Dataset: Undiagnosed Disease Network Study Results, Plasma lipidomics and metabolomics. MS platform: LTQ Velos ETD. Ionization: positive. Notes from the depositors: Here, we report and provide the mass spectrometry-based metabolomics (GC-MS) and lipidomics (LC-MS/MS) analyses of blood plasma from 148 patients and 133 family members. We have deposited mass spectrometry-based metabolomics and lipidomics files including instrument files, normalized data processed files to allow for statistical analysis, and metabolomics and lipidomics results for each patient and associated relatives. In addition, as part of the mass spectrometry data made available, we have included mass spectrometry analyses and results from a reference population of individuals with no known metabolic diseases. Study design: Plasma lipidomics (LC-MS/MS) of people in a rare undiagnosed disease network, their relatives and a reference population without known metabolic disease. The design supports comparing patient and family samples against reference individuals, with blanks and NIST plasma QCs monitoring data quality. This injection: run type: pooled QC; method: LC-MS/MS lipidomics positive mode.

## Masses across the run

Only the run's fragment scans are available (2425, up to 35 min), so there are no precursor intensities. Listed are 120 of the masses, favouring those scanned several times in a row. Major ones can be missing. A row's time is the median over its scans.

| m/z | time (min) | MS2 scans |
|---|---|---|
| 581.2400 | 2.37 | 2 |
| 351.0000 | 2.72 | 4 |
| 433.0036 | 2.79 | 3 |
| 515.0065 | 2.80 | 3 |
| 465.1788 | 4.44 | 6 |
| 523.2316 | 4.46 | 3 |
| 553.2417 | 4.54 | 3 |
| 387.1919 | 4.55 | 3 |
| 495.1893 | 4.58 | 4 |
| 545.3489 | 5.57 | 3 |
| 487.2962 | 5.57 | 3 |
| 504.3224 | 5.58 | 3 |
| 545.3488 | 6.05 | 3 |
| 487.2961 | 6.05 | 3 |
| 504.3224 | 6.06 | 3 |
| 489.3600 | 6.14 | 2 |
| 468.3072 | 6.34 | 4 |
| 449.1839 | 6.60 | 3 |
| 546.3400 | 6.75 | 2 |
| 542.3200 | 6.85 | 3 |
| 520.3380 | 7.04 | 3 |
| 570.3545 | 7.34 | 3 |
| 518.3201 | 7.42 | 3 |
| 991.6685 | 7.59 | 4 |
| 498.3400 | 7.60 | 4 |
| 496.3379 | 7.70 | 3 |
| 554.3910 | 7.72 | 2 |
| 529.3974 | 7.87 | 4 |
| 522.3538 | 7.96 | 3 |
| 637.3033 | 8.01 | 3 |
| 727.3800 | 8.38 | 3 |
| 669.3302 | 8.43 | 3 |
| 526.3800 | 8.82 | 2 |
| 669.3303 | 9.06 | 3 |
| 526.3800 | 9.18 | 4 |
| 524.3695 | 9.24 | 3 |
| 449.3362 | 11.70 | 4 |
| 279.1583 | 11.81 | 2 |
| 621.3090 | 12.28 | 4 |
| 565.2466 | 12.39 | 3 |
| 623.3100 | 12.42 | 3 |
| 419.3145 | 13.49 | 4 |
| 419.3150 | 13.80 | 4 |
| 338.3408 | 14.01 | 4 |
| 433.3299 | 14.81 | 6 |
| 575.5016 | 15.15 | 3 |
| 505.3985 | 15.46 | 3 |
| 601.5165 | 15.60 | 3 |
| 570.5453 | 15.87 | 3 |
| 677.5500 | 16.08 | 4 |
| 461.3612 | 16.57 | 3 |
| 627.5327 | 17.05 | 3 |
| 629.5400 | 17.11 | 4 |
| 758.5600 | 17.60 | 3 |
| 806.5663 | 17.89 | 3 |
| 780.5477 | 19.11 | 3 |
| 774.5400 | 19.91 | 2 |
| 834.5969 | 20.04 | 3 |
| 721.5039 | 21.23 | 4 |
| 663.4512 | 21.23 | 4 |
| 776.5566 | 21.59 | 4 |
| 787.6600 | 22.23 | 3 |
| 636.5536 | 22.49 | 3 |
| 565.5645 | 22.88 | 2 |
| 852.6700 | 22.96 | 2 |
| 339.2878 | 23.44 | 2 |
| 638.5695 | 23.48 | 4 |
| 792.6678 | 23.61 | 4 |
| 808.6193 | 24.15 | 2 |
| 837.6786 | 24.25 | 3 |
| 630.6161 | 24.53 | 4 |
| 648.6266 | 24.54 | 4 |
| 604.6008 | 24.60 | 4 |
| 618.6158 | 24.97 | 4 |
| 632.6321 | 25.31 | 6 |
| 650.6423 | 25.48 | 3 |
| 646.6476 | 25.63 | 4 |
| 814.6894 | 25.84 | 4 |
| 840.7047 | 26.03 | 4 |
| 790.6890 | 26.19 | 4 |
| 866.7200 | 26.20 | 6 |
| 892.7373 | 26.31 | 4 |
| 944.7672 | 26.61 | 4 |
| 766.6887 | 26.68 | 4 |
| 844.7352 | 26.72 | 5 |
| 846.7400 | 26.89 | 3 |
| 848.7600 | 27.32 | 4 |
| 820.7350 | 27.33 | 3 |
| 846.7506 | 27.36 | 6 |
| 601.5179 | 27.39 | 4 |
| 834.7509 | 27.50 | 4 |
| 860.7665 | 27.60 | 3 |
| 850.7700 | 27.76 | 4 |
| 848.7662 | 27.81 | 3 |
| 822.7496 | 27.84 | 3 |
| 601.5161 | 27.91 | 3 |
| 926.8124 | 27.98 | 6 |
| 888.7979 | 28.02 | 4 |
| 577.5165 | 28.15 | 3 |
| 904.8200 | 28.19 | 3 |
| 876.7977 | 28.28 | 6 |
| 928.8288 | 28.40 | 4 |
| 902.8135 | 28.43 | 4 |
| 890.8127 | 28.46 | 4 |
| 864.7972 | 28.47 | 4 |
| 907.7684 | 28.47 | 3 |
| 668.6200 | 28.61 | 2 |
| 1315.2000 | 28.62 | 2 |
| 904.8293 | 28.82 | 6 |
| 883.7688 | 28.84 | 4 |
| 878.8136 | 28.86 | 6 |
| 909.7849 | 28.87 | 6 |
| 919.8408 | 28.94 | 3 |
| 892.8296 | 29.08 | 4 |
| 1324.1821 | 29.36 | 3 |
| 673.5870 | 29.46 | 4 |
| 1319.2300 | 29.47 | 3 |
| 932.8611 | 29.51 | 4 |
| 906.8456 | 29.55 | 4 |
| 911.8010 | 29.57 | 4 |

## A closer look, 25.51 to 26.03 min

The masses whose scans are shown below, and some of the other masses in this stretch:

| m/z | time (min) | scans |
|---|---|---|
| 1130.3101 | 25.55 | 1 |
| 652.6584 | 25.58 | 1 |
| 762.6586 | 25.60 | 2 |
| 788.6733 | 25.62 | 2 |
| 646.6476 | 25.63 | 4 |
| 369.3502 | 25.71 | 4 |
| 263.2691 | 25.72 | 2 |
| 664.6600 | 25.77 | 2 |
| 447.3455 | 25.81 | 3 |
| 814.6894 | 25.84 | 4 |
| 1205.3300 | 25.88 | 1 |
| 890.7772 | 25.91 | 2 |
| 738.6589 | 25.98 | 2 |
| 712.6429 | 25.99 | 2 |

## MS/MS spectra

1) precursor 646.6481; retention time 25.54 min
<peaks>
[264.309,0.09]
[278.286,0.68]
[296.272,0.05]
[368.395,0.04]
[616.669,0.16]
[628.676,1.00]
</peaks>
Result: Ion formula probably C43H84NO2+. A better scan would help confirm this. Much of the strong signal is not assigned to this ion.

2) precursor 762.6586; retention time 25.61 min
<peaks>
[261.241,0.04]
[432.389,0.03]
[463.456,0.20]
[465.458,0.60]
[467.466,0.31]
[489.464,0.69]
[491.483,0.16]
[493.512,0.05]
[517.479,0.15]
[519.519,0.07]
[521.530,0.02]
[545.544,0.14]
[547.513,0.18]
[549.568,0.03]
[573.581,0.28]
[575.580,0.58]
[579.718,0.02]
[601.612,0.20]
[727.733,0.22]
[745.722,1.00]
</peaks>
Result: Composition C47H88NO6+; not identified further. A better scan would help confirm this.

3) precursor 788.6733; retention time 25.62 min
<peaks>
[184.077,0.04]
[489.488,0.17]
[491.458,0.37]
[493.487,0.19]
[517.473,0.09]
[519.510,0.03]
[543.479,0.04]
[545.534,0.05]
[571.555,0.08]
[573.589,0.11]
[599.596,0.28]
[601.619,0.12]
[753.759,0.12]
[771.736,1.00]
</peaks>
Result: Ion formula probably C49H90NO6+.

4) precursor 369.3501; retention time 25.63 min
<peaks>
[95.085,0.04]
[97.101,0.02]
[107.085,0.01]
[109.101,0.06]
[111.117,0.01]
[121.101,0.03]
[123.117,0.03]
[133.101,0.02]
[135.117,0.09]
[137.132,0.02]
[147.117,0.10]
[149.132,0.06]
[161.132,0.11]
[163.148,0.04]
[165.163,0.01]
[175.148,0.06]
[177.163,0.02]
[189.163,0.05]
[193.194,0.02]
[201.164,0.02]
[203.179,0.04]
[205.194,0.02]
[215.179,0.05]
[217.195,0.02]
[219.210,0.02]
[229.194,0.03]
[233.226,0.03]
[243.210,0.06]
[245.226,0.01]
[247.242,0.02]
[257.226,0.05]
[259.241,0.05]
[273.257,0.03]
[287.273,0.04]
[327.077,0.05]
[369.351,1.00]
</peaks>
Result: Composition C27H45+; not identified further. Estimated probability 1.00. Likely class: Steroids and steroid derivatives.
Fragment ions: m/z 369.351 C27H45+ (precursor); m/z 287.273 C21H35+ loss of C6H10; m/z 273.257 C20H33+ loss of C7H12; m/z 259.241 C19H31+; m/z 257.226 C19H29+; m/z 247.242 C18H31+; m/z 245.226 C18H29+; m/z 243.210 C18H27+; m/z 233.226 C17H29+; m/z 229.194 C17H25+; m/z 219.210 C16H27+; m/z 217.195 C16H25+; m/z 215.179 C16H23+; m/z 205.194 C15H25+; m/z 203.179 C15H23+; m/z 201.164 C15H21+; m/z 193.194 C14H25+; m/z 189.163 C14H21+; m/z 177.163 C13H21+; m/z 175.148 C13H19+; m/z 165.163 C12H21+; m/z 163.148 C12H19+; m/z 161.132 C12H17+; m/z 149.132 C11H17+; m/z 147.117 C11H15+; m/z 137.132 C10H17+; m/z 135.117 C10H15+; m/z 133.101 C10H13+; m/z 123.117 C9H15+; m/z 121.101 C9H13+; m/z 111.117 C8H15+; m/z 109.101 C8H13+; m/z 107.085 C8H11+; m/z 97.101 C7H13+; m/z 95.085 C7H11+

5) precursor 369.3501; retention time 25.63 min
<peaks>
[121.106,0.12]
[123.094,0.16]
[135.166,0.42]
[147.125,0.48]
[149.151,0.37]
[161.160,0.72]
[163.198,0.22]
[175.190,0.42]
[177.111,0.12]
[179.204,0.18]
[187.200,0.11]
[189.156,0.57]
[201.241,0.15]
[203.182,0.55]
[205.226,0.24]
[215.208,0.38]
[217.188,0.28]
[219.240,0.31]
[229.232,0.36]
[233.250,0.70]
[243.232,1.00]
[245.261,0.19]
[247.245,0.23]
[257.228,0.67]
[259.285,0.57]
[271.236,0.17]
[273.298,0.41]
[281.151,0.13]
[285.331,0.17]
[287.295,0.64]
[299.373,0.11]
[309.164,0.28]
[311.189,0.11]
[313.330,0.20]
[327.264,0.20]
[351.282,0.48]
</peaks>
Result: Ion formula probably C27H45+. A better scan would help confirm this. Much of the strong signal is not assigned to this ion.

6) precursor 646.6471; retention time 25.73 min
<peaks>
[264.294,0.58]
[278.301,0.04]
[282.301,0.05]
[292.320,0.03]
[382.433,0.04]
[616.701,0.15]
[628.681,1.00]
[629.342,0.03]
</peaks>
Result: Composition C43H84NO2+; not identified further. A better scan would help confirm this. Much of the strong signal is not assigned to this ion.

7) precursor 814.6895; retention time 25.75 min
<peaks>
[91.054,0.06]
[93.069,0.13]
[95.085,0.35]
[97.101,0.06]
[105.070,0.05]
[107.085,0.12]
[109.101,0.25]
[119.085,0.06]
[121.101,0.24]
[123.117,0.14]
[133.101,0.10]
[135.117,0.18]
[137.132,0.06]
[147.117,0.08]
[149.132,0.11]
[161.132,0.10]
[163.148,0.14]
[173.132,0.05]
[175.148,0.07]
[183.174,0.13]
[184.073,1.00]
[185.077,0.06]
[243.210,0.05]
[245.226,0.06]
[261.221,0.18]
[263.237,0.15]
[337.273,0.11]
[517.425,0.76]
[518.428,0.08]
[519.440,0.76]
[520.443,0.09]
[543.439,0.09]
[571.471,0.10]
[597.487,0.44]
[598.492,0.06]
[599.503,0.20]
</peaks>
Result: Lipid: TG 48:5 (C51H88O6, [M+NH4]+). Sum composition; the individual chains are not resolved.
Fragment ions: m/z 599.503 C39H67O4+; m/z 597.487 C39H65O4+; m/z 571.471 C37H63O4+; m/z 543.439 C35H59O4+; m/z 519.440 C33H59O4+; m/z 517.425 C33H57O4+; m/z 337.273 C21H37O3+; m/z 263.237 C18H31O+; m/z 261.221 C18H29O+; m/z 245.226 C18H29+; m/z 243.210 C18H27+; m/z 183.174 C12H23O+; m/z 175.148 C13H19+; m/z 173.132 C13H17+; m/z 163.148 C12H19+; m/z 161.132 C12H17+; m/z 149.132 C11H17+; m/z 147.117 C11H15+; m/z 137.132 C10H17+; m/z 135.117 C10H15+; m/z 133.101 C10H13+; m/z 123.117 C9H15+; m/z 121.101 C9H13+; m/z 119.085 C9H11+; m/z 109.101 C8H13+; m/z 107.085 C8H11+; m/z 105.070 C8H9+; m/z 97.101 C7H13+; m/z 95.085 C7H11+; m/z 93.069 C7H9+; m/z 91.054 C7H7+

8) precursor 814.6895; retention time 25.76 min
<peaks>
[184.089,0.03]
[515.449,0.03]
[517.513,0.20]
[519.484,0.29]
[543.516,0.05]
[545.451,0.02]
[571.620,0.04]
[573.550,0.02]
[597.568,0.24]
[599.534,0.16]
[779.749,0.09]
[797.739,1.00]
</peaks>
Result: Composition C51H92NO6+; not identified further. A better scan would help confirm this. Much of the strong signal is not assigned to this ion.

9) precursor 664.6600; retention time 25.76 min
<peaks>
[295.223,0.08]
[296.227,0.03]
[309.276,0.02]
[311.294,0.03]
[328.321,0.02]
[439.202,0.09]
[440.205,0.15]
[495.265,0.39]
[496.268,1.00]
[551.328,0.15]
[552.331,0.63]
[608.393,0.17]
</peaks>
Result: Ion formula probably C43H86NO3+. Much of the strong signal is not assigned to this ion.

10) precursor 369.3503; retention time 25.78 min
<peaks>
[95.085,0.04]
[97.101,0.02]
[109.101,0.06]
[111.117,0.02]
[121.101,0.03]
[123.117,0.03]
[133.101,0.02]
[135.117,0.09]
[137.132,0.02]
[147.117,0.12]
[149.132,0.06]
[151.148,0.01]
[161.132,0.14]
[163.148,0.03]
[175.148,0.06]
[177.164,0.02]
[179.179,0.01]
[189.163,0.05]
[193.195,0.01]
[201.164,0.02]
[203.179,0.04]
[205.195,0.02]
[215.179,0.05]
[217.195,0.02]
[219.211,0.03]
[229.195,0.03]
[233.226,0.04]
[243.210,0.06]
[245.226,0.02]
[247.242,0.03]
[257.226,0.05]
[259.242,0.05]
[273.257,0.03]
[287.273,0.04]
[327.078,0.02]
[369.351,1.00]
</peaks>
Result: Composition C27H45+; not identified further. Estimated probability 1.00.
Fragment ions: m/z 369.351 C27H45+ (precursor); m/z 287.273 C21H35+ loss of C6H10; m/z 273.257 C20H33+ loss of C7H12; m/z 259.242 C19H31+; m/z 257.226 C19H29+; m/z 247.242 C18H31+; m/z 245.226 C18H29+; m/z 243.210 C18H27+; m/z 233.226 C17H29+; m/z 229.195 C17H25+; m/z 219.211 C16H27+; m/z 217.195 C16H25+; m/z 215.179 C16H23+; m/z 205.195 C15H25+; m/z 203.179 C15H23+; m/z 201.164 C15H21+; m/z 193.195 C14H25+; m/z 189.163 C14H21+; m/z 179.179 C13H23+; m/z 177.164 C13H21+; m/z 175.148 C13H19+; m/z 163.148 C12H19+; m/z 161.132 C12H17+; m/z 151.148 C11H19+; m/z 149.132 C11H17+; m/z 147.117 C11H15+; m/z 137.132 C10H17+; m/z 135.117 C10H15+; m/z 133.101 C10H13+; m/z 123.117 C9H15+; m/z 121.101 C9H13+; m/z 111.117 C8H15+; m/z 109.101 C8H13+; m/z 97.101 C7H13+; m/z 95.085 C7H11+

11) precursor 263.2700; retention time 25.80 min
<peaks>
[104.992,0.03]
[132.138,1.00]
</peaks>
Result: Ion formula probably C14H35N2O2+. Estimated probability 0.74.
Fragment ions: m/z 132.138 C7H18NO+

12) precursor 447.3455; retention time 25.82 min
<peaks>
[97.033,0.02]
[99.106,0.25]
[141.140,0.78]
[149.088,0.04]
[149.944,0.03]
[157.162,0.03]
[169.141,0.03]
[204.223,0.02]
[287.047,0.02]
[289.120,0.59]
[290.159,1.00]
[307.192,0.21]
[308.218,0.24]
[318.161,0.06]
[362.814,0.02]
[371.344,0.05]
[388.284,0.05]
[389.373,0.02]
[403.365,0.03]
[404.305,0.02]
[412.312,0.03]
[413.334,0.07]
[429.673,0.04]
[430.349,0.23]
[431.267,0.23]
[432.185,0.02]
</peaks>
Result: Ion formula probably C28H47O4+. Much of the strong signal is not assigned to this ion.

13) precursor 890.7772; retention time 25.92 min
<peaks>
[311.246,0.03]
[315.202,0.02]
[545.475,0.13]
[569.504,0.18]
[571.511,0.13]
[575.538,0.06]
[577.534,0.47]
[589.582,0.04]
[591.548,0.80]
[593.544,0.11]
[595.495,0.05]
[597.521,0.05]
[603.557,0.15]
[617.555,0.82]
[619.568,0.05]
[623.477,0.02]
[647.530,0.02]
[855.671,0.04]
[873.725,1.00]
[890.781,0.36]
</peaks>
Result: Composition C55H104NO7+; not identified further. A better scan would help confirm this.

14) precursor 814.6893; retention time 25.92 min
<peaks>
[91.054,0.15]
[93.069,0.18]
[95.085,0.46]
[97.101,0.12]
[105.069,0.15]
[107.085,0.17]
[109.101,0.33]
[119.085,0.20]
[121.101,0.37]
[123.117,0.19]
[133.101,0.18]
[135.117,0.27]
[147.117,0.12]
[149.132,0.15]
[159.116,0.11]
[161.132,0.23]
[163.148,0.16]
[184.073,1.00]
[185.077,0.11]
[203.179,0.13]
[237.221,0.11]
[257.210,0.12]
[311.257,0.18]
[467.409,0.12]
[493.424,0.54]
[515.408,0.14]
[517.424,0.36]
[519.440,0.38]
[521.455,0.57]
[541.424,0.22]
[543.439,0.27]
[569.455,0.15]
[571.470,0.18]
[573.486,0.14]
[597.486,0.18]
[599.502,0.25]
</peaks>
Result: [M+NH4]+ of TG 48:5, C51H88O6 (rule-based lipid annotation).
Fragment ions: m/z 599.502 C39H67O4+; m/z 597.486 C39H65O4+; m/z 573.486 C37H65O4+; m/z 571.470 C37H63O4+; m/z 569.455 C37H61O4+; m/z 543.439 C35H59O4+; m/z 541.424 C35H57O4+; m/z 521.455 C33H61O4+; m/z 519.440 C33H59O4+; m/z 517.424 C33H57O4+; m/z 515.408 C33H55O4+; m/z 493.424 C31H57O4+; m/z 467.409 C29H55O4+; m/z 311.257 C19H35O3+; m/z 257.210 C15H29O3+; m/z 237.221 C16H29O+; m/z 203.179 C15H23+; m/z 163.148 C12H19+; m/z 161.132 C12H17+; m/z 159.116 C12H15+; m/z 149.132 C11H17+; m/z 147.117 C11H15+; m/z 135.117 C10H15+; m/z 133.101 C10H13+; m/z 123.117 C9H15+; m/z 121.101 C9H13+; m/z 119.085 C9H11+; m/z 109.101 C8H13+; m/z 107.085 C8H11+; m/z 105.069 C8H9+; m/z 97.101 C7H13+; m/z 95.085 C7H11+; m/z 93.069 C7H9+; m/z 91.054 C7H7+

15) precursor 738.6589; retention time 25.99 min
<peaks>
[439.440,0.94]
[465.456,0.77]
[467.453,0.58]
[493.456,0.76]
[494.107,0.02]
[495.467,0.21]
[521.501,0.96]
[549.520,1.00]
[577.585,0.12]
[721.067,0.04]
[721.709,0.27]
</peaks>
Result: Composition C45H88NO6+; not identified further. A better scan would help confirm this.

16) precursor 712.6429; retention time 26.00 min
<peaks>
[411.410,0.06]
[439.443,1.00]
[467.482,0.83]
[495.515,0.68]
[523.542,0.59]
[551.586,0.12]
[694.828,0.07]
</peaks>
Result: Ion formula probably C43H86NO6+.

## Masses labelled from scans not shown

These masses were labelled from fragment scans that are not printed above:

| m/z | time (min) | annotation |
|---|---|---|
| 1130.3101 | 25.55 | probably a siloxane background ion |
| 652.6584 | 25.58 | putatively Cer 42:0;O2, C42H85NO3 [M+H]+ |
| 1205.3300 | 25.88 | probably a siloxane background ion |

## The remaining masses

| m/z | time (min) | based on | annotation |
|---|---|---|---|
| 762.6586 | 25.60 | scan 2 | probably C47H88NO6+ |
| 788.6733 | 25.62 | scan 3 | tentatively C49H90NO6+ |
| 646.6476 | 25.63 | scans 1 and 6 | tentatively C43H84NO2+ (the spectrum may be mixed) |
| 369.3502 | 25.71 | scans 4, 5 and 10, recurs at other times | C27H45+ (perhaps background, or a peak's tail) |
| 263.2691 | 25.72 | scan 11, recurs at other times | tentatively C14H35N2O2+ (perhaps background, or a peak's tail) |
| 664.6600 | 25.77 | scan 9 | tentatively C43H86NO3+ (the spectrum may be mixed) |
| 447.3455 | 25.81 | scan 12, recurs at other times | tentatively C28H47O4+ (the spectrum may be mixed) (perhaps background, or a peak's tail) |
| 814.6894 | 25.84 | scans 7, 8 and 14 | TG 48:5, C51H88O6 [M+NH4]+ |
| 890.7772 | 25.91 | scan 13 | probably C55H104NO7+ |
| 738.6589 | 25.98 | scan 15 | probably C45H88NO6+ |
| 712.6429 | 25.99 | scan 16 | tentatively C43H86NO6+ |